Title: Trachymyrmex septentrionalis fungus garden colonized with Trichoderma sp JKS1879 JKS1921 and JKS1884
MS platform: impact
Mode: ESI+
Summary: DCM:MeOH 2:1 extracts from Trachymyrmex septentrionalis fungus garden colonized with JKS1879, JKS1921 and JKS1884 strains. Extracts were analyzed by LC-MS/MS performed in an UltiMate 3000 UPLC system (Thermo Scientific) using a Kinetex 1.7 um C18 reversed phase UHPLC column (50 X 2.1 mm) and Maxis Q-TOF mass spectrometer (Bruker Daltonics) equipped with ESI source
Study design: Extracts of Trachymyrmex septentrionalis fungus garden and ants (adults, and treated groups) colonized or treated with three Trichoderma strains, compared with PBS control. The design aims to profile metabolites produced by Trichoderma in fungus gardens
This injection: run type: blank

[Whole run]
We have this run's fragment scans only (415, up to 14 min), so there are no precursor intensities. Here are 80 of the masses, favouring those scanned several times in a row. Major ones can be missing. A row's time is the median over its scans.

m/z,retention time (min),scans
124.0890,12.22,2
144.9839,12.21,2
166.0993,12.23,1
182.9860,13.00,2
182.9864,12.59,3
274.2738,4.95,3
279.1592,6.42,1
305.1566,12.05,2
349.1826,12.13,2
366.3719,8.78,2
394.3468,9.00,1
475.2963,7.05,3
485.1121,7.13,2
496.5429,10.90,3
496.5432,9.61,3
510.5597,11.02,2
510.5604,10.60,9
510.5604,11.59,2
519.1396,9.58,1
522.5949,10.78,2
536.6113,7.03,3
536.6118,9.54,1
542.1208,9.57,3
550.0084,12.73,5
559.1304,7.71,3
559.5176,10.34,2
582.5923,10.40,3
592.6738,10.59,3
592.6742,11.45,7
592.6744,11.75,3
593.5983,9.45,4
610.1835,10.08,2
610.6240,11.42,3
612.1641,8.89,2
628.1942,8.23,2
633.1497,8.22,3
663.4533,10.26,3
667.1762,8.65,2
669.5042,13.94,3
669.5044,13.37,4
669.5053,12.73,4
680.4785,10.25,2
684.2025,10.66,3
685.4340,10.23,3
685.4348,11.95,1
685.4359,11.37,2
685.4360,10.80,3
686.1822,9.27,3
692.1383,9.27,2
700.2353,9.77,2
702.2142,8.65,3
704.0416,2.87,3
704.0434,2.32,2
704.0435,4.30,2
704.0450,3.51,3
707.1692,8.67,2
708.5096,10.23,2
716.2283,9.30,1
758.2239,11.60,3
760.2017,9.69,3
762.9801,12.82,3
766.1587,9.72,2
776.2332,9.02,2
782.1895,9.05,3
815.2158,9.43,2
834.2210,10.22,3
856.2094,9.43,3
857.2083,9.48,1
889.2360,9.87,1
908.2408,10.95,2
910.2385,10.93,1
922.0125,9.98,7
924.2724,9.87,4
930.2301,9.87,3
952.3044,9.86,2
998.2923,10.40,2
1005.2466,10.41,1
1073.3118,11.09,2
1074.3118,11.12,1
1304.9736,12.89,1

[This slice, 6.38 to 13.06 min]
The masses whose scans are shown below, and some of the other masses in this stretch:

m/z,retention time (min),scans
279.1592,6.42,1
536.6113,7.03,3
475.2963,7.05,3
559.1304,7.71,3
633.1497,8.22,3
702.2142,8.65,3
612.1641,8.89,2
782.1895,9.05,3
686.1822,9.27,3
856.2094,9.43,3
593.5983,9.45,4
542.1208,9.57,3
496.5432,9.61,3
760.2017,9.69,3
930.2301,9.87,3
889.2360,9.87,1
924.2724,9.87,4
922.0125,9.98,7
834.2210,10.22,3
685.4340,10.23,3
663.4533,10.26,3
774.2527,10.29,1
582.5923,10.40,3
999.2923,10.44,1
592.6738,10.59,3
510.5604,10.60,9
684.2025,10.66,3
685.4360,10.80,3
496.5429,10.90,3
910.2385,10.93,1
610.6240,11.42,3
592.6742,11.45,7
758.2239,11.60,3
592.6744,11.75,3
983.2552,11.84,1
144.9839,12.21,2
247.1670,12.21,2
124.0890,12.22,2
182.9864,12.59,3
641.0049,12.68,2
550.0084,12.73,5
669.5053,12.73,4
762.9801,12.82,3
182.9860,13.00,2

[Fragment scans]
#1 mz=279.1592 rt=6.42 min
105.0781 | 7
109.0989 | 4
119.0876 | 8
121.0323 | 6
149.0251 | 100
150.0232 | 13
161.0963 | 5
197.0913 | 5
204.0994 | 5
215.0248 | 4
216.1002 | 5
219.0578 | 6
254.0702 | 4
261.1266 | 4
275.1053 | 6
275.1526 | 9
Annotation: C16H23O4+; most likely C16H22O4 as [M+H]+. No structure assigned. Estimated probability 0.86.
Chance of each structure for C16H22O4 [M+H]+:
- Dibutyl phthalate, CCCCOC(=O)c1ccccc1C(=O)OCCCC: 0.32
- Diisobutyl phthalate, CC(C)COC(=O)c1ccccc1C(=O)OCC(C)C: 0.04
- something else: 0.64
Peak formulas, by exact mass:
- m/z 149.0251 C8H5O3+
- m/z 161.0963 C11H13O+

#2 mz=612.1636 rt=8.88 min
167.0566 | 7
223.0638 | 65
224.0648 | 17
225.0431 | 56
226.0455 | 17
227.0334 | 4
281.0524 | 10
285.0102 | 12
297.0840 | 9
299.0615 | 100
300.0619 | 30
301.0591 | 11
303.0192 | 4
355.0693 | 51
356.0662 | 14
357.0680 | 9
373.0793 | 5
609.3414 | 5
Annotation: Reads as siloxane background ion. Estimated probability 0.95.

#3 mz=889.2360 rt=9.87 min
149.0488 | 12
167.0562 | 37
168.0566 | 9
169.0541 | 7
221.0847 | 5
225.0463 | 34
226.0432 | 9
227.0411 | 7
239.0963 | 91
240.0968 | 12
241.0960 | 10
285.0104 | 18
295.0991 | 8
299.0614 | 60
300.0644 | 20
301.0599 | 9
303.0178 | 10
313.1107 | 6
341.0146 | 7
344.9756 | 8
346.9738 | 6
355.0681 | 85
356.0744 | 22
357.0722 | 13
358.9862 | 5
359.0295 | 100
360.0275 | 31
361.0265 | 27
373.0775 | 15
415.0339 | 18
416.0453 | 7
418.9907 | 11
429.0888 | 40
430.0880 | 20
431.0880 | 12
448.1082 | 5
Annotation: Reads as siloxane background ion. Estimated probability 0.95.

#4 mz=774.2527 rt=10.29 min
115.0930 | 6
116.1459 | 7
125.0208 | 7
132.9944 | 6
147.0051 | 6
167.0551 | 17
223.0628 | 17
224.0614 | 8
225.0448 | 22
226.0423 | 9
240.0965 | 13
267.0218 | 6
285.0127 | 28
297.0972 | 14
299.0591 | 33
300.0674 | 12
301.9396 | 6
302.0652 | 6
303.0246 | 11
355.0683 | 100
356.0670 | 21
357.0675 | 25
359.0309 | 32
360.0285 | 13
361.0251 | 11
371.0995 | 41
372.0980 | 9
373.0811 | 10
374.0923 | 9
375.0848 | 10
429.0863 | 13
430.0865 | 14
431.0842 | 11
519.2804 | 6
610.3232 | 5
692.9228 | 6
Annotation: Reads as siloxane background ion. Estimated probability 0.95.

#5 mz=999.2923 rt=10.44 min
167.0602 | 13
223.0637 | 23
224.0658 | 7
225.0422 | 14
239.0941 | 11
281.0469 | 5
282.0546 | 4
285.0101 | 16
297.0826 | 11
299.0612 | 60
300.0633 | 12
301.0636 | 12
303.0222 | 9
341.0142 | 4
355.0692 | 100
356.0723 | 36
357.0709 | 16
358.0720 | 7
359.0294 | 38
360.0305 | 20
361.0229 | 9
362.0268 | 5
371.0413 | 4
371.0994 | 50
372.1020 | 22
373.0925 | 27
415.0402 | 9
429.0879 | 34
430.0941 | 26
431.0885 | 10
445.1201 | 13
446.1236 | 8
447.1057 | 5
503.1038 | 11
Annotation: Reads as siloxane background ion. Estimated probability 0.95.

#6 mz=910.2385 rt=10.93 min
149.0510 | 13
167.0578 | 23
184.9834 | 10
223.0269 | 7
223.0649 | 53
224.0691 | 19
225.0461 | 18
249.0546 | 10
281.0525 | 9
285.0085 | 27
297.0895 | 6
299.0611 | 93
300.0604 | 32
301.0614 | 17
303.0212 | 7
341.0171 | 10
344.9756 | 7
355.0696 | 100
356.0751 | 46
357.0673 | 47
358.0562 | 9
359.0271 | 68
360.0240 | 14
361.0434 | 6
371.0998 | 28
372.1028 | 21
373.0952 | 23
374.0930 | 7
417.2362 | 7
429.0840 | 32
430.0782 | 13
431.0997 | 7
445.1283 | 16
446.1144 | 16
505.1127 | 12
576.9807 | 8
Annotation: Reads as siloxane background ion. Estimated probability 0.95.

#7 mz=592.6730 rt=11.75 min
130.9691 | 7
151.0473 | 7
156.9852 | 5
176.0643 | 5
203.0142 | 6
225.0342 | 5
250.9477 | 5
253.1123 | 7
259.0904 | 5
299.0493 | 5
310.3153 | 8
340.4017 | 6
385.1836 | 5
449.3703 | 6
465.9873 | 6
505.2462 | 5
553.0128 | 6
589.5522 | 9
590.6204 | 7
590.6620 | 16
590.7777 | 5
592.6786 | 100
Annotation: Tentative composition C41H86N+. A better scan would help confirm this.

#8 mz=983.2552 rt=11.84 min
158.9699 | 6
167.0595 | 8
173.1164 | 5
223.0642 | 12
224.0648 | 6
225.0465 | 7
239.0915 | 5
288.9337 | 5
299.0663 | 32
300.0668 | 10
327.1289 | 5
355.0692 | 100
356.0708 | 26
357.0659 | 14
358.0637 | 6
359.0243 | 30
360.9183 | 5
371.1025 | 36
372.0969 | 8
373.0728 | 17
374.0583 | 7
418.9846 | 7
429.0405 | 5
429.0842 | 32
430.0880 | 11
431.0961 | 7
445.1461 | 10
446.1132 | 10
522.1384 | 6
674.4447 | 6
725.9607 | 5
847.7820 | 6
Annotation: Reads as siloxane background ion. Estimated probability 0.95.

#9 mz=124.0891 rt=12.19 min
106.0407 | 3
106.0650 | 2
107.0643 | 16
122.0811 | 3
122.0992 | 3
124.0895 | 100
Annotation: Precursor loses NH3 to 107.0643.

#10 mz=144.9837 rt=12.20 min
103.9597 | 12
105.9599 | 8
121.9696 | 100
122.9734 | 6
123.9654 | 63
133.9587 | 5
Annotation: Tentative composition C5H2N2NaS+. A better scan would help confirm this. Much of the strong signal is not assigned to this ion.

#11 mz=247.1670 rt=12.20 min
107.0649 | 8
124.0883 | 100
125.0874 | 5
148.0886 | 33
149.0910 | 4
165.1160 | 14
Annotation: Tentative composition C12H19N6+. This ion alone may not settle the call. Estimated probability 0.84.
Peak formulas, by exact mass:
- m/z 124.0883 C6H10N3+
- m/z 148.0886 C8H10N3+ (loss of C4H9N3)

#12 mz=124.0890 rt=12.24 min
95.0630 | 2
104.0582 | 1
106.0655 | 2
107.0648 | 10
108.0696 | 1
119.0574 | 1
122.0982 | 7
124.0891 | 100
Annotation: Unassigned.

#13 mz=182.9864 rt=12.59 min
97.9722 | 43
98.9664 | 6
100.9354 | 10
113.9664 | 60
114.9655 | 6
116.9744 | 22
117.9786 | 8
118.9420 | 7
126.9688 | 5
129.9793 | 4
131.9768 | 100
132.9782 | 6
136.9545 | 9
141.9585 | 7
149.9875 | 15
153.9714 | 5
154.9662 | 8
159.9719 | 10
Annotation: Reads as inorganic or metal-containing ion. Estimated probability 0.80.

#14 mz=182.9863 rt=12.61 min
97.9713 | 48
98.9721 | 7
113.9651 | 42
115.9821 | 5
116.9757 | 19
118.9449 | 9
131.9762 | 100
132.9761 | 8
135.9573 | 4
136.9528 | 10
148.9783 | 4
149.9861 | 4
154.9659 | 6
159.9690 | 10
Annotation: Reads as inorganic or metal-containing ion. Estimated probability 0.80.

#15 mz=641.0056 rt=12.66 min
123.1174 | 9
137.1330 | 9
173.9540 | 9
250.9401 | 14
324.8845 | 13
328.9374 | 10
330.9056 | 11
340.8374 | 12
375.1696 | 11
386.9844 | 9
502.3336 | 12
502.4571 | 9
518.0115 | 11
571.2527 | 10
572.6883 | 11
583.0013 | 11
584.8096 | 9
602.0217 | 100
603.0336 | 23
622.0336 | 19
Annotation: Low-mass fragments fit 137.1330 C10H17+, 123.1174 C9H15+.

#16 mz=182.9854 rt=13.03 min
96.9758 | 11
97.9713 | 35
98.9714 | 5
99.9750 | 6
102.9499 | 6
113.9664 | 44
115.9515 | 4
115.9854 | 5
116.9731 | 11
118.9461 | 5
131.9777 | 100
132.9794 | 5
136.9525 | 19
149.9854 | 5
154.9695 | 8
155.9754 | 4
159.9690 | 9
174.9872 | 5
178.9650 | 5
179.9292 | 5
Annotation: Reads as inorganic or metal-containing ion. Estimated probability 0.80.

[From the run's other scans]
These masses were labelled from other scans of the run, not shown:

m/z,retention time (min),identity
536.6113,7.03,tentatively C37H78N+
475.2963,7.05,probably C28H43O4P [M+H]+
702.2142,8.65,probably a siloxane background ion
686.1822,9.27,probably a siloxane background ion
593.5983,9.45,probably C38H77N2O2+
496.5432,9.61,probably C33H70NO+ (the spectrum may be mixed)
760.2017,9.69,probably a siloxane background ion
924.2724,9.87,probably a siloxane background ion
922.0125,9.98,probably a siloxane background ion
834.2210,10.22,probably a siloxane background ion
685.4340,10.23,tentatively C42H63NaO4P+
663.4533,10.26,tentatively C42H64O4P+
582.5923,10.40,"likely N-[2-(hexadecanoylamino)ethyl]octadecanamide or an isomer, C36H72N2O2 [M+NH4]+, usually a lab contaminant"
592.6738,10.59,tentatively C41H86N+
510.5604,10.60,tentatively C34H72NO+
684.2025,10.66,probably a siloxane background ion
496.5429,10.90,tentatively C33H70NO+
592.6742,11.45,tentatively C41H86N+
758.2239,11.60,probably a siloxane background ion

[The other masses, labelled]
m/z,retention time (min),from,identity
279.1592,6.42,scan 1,probably C16H22O4 [M+H]+
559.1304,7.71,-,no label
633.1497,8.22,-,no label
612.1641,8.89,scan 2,probably a siloxane background ion
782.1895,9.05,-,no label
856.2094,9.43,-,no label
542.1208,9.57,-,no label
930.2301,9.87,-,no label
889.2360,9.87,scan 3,probably a siloxane background ion
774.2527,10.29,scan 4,probably a siloxane background ion
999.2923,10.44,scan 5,probably a siloxane background ion
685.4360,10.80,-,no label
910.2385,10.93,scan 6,probably a siloxane background ion
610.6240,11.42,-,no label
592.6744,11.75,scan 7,tentatively C41H86N+
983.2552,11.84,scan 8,probably a siloxane background ion
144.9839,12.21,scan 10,tentatively C5H2N2NaS+ (the spectrum may be mixed)
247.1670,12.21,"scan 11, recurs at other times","tentatively C12H19N6+ (perhaps background, or a peak's tail)"
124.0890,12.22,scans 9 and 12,no label
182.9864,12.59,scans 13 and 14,probably an inorganic or metal-containing ion
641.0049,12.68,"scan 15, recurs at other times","no label (perhaps background, or a peak's tail)"
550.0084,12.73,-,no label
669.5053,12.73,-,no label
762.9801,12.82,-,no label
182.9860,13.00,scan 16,probably an inorganic or metal-containing ion